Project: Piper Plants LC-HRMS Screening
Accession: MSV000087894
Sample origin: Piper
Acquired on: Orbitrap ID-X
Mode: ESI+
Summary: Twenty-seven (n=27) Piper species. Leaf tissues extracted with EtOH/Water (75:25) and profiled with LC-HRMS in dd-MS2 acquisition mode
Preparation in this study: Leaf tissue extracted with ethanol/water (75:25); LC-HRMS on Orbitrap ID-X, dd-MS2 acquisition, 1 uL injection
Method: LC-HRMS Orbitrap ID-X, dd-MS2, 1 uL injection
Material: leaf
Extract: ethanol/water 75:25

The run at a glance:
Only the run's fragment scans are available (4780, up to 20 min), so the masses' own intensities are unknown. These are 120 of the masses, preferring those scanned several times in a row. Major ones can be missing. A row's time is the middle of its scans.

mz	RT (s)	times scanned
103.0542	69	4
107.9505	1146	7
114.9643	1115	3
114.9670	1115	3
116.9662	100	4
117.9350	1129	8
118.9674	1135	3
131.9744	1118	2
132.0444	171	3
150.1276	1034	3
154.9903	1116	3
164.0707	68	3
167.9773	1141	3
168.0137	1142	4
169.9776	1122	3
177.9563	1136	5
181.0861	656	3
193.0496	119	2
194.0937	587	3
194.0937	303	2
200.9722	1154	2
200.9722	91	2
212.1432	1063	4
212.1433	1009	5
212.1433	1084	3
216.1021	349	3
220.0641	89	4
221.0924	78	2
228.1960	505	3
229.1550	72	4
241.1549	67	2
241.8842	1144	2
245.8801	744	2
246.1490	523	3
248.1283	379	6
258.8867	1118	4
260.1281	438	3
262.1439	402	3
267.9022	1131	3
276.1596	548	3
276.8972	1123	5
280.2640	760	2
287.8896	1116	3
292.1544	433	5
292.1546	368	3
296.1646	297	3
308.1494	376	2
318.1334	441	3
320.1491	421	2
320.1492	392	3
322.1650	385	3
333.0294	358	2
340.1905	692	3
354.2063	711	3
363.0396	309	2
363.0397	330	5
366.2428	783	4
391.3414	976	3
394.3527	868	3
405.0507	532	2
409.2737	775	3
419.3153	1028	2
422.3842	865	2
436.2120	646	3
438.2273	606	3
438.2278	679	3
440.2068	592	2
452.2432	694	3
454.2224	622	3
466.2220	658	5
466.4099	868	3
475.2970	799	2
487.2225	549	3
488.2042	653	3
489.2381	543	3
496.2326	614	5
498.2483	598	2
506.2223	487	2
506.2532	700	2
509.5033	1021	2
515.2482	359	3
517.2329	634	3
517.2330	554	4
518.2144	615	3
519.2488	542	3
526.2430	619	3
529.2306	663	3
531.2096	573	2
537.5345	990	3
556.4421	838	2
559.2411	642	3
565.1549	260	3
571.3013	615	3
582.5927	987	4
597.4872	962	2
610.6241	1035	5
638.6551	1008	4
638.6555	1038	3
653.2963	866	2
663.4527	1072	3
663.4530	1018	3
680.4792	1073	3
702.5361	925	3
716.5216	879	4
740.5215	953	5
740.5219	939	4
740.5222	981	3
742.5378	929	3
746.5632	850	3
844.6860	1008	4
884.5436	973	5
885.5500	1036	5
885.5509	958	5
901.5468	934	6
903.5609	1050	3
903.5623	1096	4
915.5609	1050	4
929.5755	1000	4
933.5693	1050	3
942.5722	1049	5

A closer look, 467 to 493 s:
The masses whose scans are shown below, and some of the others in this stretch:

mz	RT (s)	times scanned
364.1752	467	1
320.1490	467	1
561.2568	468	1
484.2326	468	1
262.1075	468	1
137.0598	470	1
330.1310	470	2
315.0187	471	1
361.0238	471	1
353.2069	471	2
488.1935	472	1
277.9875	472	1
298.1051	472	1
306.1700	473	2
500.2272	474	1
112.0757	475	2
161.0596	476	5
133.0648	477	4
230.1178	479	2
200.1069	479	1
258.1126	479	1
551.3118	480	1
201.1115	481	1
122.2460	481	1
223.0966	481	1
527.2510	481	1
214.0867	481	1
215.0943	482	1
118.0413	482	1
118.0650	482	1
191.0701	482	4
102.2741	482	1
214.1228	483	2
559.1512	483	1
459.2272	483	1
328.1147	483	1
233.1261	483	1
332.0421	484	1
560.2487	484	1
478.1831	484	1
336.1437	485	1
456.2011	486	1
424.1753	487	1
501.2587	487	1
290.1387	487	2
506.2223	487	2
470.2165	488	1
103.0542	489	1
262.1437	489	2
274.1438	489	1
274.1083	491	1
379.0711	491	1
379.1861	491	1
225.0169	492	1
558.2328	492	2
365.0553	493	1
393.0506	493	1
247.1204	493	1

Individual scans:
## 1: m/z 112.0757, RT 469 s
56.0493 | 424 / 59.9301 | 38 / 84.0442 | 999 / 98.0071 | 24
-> Composition C6H10NO+; not identified further. (p = 0.99).
Peaks: 56.0493 = C3H6N+ loss of C3H4O | 84.0442 = C4H6NO+ loss of C2H4

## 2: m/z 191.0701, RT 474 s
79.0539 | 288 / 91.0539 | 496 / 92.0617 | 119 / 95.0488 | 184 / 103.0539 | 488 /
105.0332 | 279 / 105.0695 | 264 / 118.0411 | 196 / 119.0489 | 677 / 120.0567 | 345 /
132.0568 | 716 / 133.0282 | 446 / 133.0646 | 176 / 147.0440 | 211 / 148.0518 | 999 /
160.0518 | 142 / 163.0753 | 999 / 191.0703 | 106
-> [M+H-H2O]+, C11H12O4, COc1ccc(C=CC(=O)O)cc1OC, 3,4-Dimethoxycinnamic acid [level 2] No standard was run, so an isomer is possible.
Peaks: 79.0539 = C6H7+ | 91.0539 = C7H7+ benzyl/tropylium | 92.0617 = C7H8+• | 95.0488 = C6H7O+ loss of C5H4O2 | 103.0539 = C8H7+ loss of C3H4O3 | 105.0332 = C7H5O+ loss of C4H6O2 | 105.0695 = C8H9+ loss of C3H2O3 | 118.0411 = C8H6O+• | 119.0489 = C8H7O+ loss of C3H4O2 | 120.0567 = C8H8O+• | 132.0568 = C9H8O+• | 133.0282 = C8H5O2+ loss of C3H6O | 133.0646 = C9H9O+ loss of C2H2O2 | 147.0440 = C9H7O2+ coumaroyl acylium | 148.0518 = C9H8O2+• | 160.0518 = C10H8O2+• | 163.0753 = C10H11O2+ loss of CO | 191.0703 = C11H11O3+ (precursor)

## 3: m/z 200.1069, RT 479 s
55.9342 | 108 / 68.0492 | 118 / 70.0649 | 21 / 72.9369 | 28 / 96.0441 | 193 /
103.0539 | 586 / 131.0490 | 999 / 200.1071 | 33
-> Likely formula C13H13NO ([M+H]+, ion C13H14NO+). (p = 0.82).
Peaks: 68.0492 = C4H6N+ | 96.0441 = C5H6NO+ | 103.0539 = C8H7+ loss of C5H7NO | 131.0490 = C9H7O+ loss of C4H7N | 200.1071 = C13H14NO+ (precursor)

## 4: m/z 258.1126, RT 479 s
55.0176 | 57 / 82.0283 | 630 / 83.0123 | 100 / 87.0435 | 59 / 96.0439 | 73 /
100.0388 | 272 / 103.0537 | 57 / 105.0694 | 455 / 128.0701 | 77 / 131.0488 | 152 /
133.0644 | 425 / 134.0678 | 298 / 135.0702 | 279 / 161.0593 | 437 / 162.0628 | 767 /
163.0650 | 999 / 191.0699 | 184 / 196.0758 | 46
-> Low-mass fragments fit 105.0694 C8H9+, 103.0537 C8H7+, 100.0388 C4H6NO2+, 96.0439 C5H6NO+, 87.0435 C4H7O2+, 83.0123 C4H3O2+, 82.0283 C4H4NO+, 55.0176 C3H3O+.

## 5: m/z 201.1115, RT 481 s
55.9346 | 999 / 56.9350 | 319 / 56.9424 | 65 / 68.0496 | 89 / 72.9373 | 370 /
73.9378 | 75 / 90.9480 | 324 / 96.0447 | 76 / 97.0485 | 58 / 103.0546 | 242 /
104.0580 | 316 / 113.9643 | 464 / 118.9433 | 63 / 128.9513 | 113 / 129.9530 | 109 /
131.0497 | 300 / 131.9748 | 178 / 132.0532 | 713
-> Low-mass fragments fit 68.0496 C4H6N+.

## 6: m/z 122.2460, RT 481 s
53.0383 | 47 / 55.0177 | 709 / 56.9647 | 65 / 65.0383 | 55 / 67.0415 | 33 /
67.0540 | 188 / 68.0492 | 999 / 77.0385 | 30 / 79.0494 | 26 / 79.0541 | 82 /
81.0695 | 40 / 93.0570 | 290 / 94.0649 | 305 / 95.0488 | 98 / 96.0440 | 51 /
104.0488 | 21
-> No confident match or formula.

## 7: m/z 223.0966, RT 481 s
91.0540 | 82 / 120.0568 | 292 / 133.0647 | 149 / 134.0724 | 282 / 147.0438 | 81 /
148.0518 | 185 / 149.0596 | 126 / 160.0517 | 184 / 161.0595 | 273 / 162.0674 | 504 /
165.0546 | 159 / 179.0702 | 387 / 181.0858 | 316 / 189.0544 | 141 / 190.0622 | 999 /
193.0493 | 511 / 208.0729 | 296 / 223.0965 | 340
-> Tentatively 5,6,7-Trimethoxy-1-indanone, COc1cc2c(c(OC)c1OC)C(=O)CC2 or a related isomer (C12H14O4, [M+H]+). (p = 0.51).
Possible structures for C12H14O4 [M+H]+ (probability): 5,6,7-Trimethoxy-1-indanone, COc1cc2c(c(OC)c1OC)C(=O)CC2: 48% | 4,5,6-trimethoxy-2,3-dihydro-1H-inden-1-one, COc1cc2c(c(OC)c1OC)CCC2=O: 6% | not listed: 46%
Peaks: 91.0540 = C7H7+ | 120.0568 = C8H8O+• | 133.0647 = C9H9O+ loss of C3H6O3 | 134.0724 = C9H10O+• | 147.0438 = C9H7O2+ loss of C3H8O2 | 148.0518 = C9H8O2+• | 149.0596 = C9H9O2+ loss of C3H6O2 | 160.0517 = C10H8O2+• | 161.0595 = C10H9O2+ loss of C2H6O2 | 162.0674 = C10H10O2+• | 165.0546 = C9H9O3+ loss of C3H6O | 179.0702 = C10H11O3+ loss of C2H4O | 181.0858 = C10H13O3+ loss of C2H2O | 189.0544 = C11H9O3+ | 190.0622 = C11H10O3+• | 193.0493 = C10H9O4+ loss of C2H6 | 208.0729 = C11H12O4+• | 223.0965 = C12H15O4+ (precursor)

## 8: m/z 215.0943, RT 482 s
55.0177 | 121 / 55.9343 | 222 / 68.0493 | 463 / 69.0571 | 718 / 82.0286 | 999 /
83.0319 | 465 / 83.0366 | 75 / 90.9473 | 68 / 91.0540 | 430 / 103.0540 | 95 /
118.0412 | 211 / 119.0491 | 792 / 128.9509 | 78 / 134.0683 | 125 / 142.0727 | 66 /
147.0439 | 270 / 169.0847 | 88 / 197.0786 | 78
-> Low-mass fragments fit 91.0540 C7H7+, 82.0286 C4H4NO+, 68.0493 C4H6N+, 55.0177 C3H3O+. Often a marker: 91.0540 (benzyl or tropylium); isomers are possible. Tentative formulas, best first: C10H16ClN2O+ 0.13.

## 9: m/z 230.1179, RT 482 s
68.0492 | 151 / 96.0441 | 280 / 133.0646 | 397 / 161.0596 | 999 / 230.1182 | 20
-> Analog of Piperlotine A (COc1ccc(C=CC(=O)N2CCCC2)cc1); mass difference -2.0157, -H2. Likely C14H15NO2, observed as [M+H]+. Reads as two fewer hydrogens (one more ring or double bond). The link is tentative.
Peaks: 68.0492 = C4H6N+ | 96.0441 = C5H6NO+ | 133.0646 = C9H9O+ loss of C5H7NO | 161.0596 = C10H9O2+ loss of C4H7N | 230.1182 = C14H16NO2+ (precursor)

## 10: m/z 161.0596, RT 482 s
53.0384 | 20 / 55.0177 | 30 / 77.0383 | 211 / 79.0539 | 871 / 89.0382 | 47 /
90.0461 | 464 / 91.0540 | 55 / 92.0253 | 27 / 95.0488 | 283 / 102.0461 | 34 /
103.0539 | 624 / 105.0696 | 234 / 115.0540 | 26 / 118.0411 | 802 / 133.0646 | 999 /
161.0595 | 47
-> Composition C10H9O2+; not identified further. May be an in-source fragment. (p = 0.99).
Peaks: 77.0383 = C6H5+ loss of C4H4O2 | 79.0539 = C6H7+ loss of C4H2O2 | 89.0382 = C7H5+ loss of C3H4O2 | 90.0461 = C7H6+• | 91.0540 = C7H7+ loss of C3H2O2 | 95.0488 = C6H7O+ loss of C4H2O | 103.0539 = C8H7+ loss of C2H2O2 | 105.0696 = C8H9+ loss of C2O2 | 118.0411 = C8H6O+• | 133.0646 = C9H9O+ loss of CO | 161.0595 = C10H9O2+ (precursor)

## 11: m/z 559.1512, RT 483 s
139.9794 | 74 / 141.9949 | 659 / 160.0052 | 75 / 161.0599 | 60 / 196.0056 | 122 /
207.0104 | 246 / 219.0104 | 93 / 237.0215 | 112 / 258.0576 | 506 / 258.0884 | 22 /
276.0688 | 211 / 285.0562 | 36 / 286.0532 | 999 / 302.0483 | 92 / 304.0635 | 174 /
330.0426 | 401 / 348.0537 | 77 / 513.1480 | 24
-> Tentative formulas, best first: C28H28N2NaO7S+ 0.15.

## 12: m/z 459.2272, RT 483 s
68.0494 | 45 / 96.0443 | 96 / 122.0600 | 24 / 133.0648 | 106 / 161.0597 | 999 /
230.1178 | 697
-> Composition C28H31N2O4+; not identified further. (p = 0.91).
Peaks: 68.0494 = C4H6N+ | 96.0443 = C5H6NO+ | 133.0648 = C9H9O+ | 161.0597 = C10H9O2+ | 230.1178 = C14H16NO2+

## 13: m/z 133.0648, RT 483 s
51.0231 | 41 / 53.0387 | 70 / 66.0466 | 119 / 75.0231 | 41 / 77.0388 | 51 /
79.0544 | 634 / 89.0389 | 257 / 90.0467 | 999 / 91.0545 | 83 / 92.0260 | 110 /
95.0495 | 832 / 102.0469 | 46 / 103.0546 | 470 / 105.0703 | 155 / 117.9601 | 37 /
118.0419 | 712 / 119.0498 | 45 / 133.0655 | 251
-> Composition C9H9O+; not identified further. (p = 1.00). Likely class: Phenol ethers. May be an in-source fragment.
Peaks: 51.0231 = C4H3+ loss of C5H6O | 53.0387 = C4H5+ loss of C5H4O | 77.0388 = C6H5+ loss of C3H4O | 79.0544 = C6H7+ loss of C3H2O | 89.0389 = C7H5+ loss of C2H4O | 90.0467 = C7H6+• | 91.0545 = C7H7+ loss of C2H2O | 92.0260 = C6H4O+• | 95.0495 = C6H7O+ loss of C3H2 | 103.0546 = C8H7+ loss of CH2O | 105.0703 = C8H9+ loss of CO | 118.0419 = C8H6O+• | 119.0498 = C8H7O+ loss of CH2 | 133.0655 = C9H9O+ (precursor)

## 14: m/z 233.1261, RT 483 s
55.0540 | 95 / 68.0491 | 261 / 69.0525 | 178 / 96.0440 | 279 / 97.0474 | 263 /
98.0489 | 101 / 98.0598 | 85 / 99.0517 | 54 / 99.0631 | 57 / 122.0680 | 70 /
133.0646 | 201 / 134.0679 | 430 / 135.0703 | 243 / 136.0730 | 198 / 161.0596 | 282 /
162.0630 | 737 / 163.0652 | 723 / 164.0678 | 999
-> Low-mass fragments fit 98.0598 C5H8NO+, 96.0440 C5H6NO+, 68.0491 C4H6N+, 55.0540 C4H7+.

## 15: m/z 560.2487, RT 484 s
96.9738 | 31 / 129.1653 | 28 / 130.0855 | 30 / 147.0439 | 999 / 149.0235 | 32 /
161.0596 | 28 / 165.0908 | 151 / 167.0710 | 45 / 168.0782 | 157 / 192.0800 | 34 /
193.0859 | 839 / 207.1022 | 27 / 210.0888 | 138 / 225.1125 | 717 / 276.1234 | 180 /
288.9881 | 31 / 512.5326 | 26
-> Tentative formulas, best first: C29H38NO10+ 0.87. If C29H38NO10+: fragments: 276.1234 C15H18NO4+, 225.1125 C12H17O4+, 193.0859 C11H13O3+, 165.0908 C10H13O2+, 147.0439 C9H7O2+.

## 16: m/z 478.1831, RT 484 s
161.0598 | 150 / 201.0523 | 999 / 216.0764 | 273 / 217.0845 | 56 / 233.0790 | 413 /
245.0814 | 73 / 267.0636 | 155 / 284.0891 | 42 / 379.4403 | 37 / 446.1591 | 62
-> Likely formula C25H29NO7 ([M+Na]+, ion C25H29NNaO7+). This ion alone may not settle the call. (p = 0.73).
Peaks: 161.0598 = C10H9O2+ | 201.0523 = C10H10NaO3+ | 284.0891 = C14H15NNaO4+

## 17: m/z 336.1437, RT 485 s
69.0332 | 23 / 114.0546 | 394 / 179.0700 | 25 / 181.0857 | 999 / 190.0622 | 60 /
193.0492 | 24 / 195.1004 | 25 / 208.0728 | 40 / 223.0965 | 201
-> Ion formula probably C17H22NO6+. (p = 0.82).
Peaks: 114.0546 = C5H8NO2+ | 181.0857 = C10H13O3+ | 223.0965 = C12H15O4+

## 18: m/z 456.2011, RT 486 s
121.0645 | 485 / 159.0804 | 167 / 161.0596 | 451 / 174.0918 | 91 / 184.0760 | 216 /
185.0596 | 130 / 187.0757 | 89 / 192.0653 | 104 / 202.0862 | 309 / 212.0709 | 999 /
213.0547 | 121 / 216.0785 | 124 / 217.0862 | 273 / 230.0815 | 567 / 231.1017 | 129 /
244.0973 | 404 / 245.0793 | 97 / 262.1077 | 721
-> Elutes with scan 16, and together they fit one molecule, C25H29NO7, as [M+Na]+ there and [M+H]+ here. So this ion is probably C25H30NO7+.
Possible structures (probability): COC(OC1COC(c2ccccc2)OC1C)C(CO)Nc1ccc2c(C)cc(=O)oc2c1 as [M+H]+: 39% | C=CCOC(=O)C1=CC(c2ccc(C(=O)OC)cc2)CC(OCc2ccc(CO)cc2)O1 as [M+NH4]+: 4% | not listed: 57%
Peaks: 121.0645 = C8H9O+ | 159.0804 = C11H11O+ | 161.0596 = C10H9O2+ | 174.0918 = C11H12NO+ | 184.0760 = C12H10NO+ | 185.0596 = C12H9O2+ | 187.0757 = C12H11O2+ | 192.0653 = C10H10NO3+ | 202.0862 = C12H12NO2+ | 212.0709 = C13H10NO2+ | 213.0547 = C13H9O3+ | 216.0785 = C13H12O3+• | 217.0862 = C13H13O3+ | 230.0815 = C13H12NO3+ | 231.1017 = C14H15O3+ | 244.0973 = C14H14NO3+ | 262.1077 = C14H16NO4+

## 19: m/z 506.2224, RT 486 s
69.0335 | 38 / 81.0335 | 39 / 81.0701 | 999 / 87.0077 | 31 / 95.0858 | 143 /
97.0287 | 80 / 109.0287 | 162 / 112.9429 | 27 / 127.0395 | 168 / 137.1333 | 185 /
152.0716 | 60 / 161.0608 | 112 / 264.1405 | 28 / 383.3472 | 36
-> Likely formula C22H32O12 ([M+NH4]+, ion C22H36NO12+). (p = 0.97).
Peaks: 81.0701 = C6H9+ | 95.0858 = C7H11+ | 97.0287 = C5H5O2+ | 109.0287 = C6H5O2+ | 127.0395 = C6H7O3+

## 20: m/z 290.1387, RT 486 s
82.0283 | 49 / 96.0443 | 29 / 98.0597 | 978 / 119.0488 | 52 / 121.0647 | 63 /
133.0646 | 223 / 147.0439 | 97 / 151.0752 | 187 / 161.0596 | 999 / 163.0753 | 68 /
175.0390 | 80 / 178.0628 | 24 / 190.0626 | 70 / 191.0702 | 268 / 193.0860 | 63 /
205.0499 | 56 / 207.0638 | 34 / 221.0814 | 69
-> Composition C16H20NO4+; not identified further. (p = 1.00).
Peaks: 82.0283 = C4H4NO+ | 98.0597 = C5H8NO+ | 119.0488 = C8H7O+ | 121.0647 = C8H9O+ | 133.0646 = C9H9O+ | 147.0439 = C9H7O2+ | 151.0752 = C9H11O2+ | 161.0596 = C10H9O2+ | 163.0753 = C10H11O2+ | 175.0390 = C10H7O3+ | 191.0702 = C11H11O3+ loss of C5H9NO | 193.0860 = C11H13O3+ loss of C5H7NO | 205.0499 = C11H9O4+ loss of C5H11N | 221.0814 = C12H13O4+ loss of C4H7N

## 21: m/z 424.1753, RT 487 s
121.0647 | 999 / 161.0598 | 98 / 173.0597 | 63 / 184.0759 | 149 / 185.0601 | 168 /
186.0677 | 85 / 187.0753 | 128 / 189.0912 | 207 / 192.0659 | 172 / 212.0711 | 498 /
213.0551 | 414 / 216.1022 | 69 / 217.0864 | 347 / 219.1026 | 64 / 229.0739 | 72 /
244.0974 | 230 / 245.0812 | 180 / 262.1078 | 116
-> Ion formula probably C24H26NO6+. (p = 0.84).
Possible structures (probability): Palomid 529, COc1ccc(COc2cc3oc(=O)c4cc(C(C)O)ccc4c3cc2OC)cc1 as [M+NH4]+: 26% | COc1ccc(CNC(=O)CC(c2ccc(OC)cc2)c2oc(C)cc(=O)c2O)cc1 as [M+H]+: 5% | COC(=O)C1=CN(Cc2ccc(OC)cc2)C=C(C(=O)OC)C1c1ccc(OC)cc1 as [M+H]+: 3% | not listed: 66%
Peaks: 121.0647 = C8H9O+ | 161.0598 = C10H9O2+ | 173.0597 = C11H9O2+ | 184.0759 = C12H10NO+ | 185.0601 = C12H9O2+ | 187.0753 = C12H11O2+ | 189.0912 = C12H13O2+ | 192.0659 = C10H10NO3+ | 212.0711 = C13H10NO2+ | 213.0551 = C13H9O3+ | 216.1022 = C13H14NO2+ | 217.0864 = C13H13O3+ | 245.0812 = C14H13O4+ | 262.1078 = C14H16NO4+

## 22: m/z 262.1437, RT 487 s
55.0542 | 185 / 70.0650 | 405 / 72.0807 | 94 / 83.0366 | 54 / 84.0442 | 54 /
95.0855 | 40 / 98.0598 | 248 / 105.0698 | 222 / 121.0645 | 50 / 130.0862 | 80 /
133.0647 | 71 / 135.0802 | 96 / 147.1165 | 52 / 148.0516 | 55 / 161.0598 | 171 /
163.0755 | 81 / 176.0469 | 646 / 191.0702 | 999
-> Composition C15H20NO3+; not identified further. (p = 1.00).
Peaks: 55.0542 = C4H7+ | 70.0650 = C4H8N+ | 72.0807 = C4H10N+ | 84.0442 = C4H6NO+ | 95.0855 = C7H11+ | 98.0598 = C5H8NO+ | 105.0698 = C8H9+ | 121.0645 = C8H9O+ | 130.0862 = C6H12NO2+ | 133.0647 = C9H9O+ | 135.0802 = C9H11O+ | 147.1165 = C11H15+ | 161.0598 = C10H9O2+ | 163.0755 = C10H11O2+ loss of C5H9NO | 176.0469 = C10H8O3+• | 191.0702 = C11H11O3+ loss of C4H9N

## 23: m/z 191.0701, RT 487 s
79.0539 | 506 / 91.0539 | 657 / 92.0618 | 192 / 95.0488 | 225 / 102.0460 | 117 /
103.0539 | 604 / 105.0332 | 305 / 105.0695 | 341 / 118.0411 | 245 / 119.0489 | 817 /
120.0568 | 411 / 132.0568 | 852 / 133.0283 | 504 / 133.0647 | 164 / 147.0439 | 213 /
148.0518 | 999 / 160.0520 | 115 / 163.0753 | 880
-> Composition C11H11O3+; not identified further. (p = 1.00).
Peaks: 79.0539 = C6H7+ | 91.0539 = C7H7+ | 92.0618 = C7H8+• | 95.0488 = C6H7O+ loss of C5H4O2 | 102.0460 = C8H6+• | 103.0539 = C8H7+ loss of C3H4O3 | 105.0332 = C7H5O+ loss of C4H6O2 | 105.0695 = C8H9+ loss of C3H2O3 | 118.0411 = C8H6O+• | 119.0489 = C8H7O+ loss of C3H4O2 | 120.0568 = C8H8O+• | 132.0568 = C9H8O+• | 133.0283 = C8H5O2+ loss of C3H6O | 133.0647 = C9H9O+ loss of C2H2O2 | 147.0439 = C9H7O2+ loss of C2H4O | 148.0518 = C9H8O2+• | 160.0520 = C10H8O2+• | 163.0753 = C10H11O2+ loss of CO

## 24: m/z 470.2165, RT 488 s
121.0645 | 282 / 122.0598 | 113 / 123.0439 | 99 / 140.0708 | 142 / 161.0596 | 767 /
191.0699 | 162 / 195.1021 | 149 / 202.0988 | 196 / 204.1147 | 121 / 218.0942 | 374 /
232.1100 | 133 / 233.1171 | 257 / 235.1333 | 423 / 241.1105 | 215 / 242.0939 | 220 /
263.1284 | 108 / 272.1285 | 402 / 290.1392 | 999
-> Ion formula probably C26H32NO7+. (p = 0.63).
Peaks: 121.0645 = C8H9O+ | 122.0598 = C7H8NO+ | 123.0439 = C7H7O2+ | 140.0708 = C7H10NO2+ | 161.0596 = C10H9O2+ | 191.0699 = C11H11O3+ | 195.1021 = C11H15O3+ | 202.0988 = C13H14O2+• | 204.1147 = C13H16O2+• | 218.0942 = C13H14O3+• | 233.1171 = C14H17O3+ | 235.1333 = C14H19O3+ | 242.0939 = C15H14O3+• | 272.1285 = C16H18NO3+

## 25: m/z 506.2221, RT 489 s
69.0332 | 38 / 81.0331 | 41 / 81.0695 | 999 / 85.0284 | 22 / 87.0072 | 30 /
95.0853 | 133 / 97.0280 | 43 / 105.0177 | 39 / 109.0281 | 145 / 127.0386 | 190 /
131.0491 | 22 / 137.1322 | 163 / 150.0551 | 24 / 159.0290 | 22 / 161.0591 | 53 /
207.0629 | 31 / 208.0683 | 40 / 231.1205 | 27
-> Likely formula C22H32O12 ([M+NH4]+, ion C22H36NO12+). (p = 0.97).
Peaks: 81.0331 = C5H5O+ | 81.0695 = C6H9+ | 95.0853 = C7H11+ | 97.0280 = C5H5O2+ | 109.0281 = C6H5O2+ | 127.0386 = C6H7O3+ | 137.1322 = C10H17+ | 161.0591 = C10H9O2+

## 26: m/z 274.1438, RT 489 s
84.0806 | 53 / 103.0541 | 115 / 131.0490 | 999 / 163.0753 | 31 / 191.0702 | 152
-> Composition C16H20NO3+; not identified further. (p = 1.00).
Peaks: 84.0806 = C5H10N+ | 103.0541 = C8H7+ | 131.0490 = C9H7O+ | 191.0702 = C11H11O3+ loss of C5H9N

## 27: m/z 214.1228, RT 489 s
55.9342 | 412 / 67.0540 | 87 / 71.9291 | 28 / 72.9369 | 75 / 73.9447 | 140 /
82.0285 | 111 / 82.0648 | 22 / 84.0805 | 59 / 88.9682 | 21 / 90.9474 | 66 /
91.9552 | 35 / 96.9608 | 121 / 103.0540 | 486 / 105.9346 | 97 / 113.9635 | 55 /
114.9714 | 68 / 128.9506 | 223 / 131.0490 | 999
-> Likely formula C14H15NO ([M+H]+, ion C14H16NO+). (p = 0.98).
Possible structures for C14H15NO [M+H]+ (probability): 1-(3,4-dihydro-2H-pyridin-1-yl)-3-phenylprop-2-en-1-one, O=C(C=Cc1ccccc1)N1C=CCCC1: 26% | not listed: 74%
Peaks: 67.0540 = C5H7+ | 82.0285 = C4H4NO+ | 84.0805 = C5H10N+ | 103.0540 = C8H7+ | 131.0490 = C9H7O+ loss of C5H9N

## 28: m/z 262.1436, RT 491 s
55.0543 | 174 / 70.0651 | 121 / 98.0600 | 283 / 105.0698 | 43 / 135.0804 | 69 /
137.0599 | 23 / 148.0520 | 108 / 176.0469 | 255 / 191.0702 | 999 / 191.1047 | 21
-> Level 3: related to the [M+H]+ ion of Piperlotine A, COc1ccc(C=CC(=O)N2CCCC2)cc1, with +CH2O (+30.0106 Da). Ion C15H20NO3+, neutral C15H19NO3. The formula is firmer than the structure.
Peaks: 55.0543 = C4H7+ | 70.0651 = C4H8N+ | 98.0600 = C5H8NO+ | 105.0698 = C8H9+ | 135.0804 = C9H11O+ | 148.0520 = C9H8O2+• | 191.0702 = C11H11O3+ loss of C4H9N

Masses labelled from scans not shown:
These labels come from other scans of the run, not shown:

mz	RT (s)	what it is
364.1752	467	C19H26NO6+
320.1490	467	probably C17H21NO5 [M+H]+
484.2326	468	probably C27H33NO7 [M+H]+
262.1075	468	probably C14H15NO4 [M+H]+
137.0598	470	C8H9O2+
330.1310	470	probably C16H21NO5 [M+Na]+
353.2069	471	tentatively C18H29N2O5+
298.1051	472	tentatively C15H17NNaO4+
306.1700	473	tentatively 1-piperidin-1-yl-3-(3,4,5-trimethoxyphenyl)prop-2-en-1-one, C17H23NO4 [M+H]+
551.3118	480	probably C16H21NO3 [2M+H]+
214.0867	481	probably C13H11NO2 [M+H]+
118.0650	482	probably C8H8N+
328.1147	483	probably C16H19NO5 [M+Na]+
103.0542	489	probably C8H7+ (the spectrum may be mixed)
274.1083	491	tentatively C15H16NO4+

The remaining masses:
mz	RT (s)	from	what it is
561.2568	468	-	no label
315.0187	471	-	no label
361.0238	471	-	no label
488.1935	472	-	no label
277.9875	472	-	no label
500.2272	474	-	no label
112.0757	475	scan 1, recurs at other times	C6H10NO+ (perhaps background, or a peak's tail)
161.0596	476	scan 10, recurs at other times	C10H9O2+ (perhaps background, or a peak's tail)
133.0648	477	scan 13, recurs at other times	C9H9O+ (perhaps background, or a peak's tail)
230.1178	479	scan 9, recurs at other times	probably C14H15NO2 [M+H]+ (perhaps background, or a peak's tail)
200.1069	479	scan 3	probably C13H13NO [M+H]+
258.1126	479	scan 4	no label
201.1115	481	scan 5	no label
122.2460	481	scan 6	no label
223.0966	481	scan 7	tentatively 5,6,7-Trimethoxy-1-indanone or an isomer, C12H14O4 [M+H]+
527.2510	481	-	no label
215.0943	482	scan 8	no label
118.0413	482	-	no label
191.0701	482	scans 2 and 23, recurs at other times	putatively 3,4-Dimethoxycinnamic acid, C11H12O4 [M+H-H2O]+ (perhaps background, or a peak's tail)
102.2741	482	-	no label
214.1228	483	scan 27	probably C14H15NO [M+H]+
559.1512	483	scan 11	no label
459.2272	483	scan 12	C28H31N2O4+
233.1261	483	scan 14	no label
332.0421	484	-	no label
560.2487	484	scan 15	no label
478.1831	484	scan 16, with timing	probably [M+Na]+ of the molecule that gives 456.2011 (C25H29NO7)
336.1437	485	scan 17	tentatively C17H22NO6+
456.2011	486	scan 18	probably C25H29NO7 [M+H]+
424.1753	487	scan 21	tentatively C24H26NO6+
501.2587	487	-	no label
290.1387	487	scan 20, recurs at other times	C16H20NO4+ (perhaps background, or a peak's tail)
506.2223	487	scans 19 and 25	probably C22H32O12 [M+NH4]+
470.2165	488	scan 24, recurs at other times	tentatively C26H32NO7+ (perhaps background, or a peak's tail)
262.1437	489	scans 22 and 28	probably C15H19NO3 [M+H]+
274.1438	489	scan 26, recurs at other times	C16H20NO3+ (perhaps background, or a peak's tail)
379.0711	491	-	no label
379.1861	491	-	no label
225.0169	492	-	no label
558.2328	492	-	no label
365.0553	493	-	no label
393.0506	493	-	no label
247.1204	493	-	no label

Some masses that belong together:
- At 486 s, 2 masses probably come from one molecule, C25H29NO7: 456.2011 [M+H]+ and 478.1831 [M+Na]+.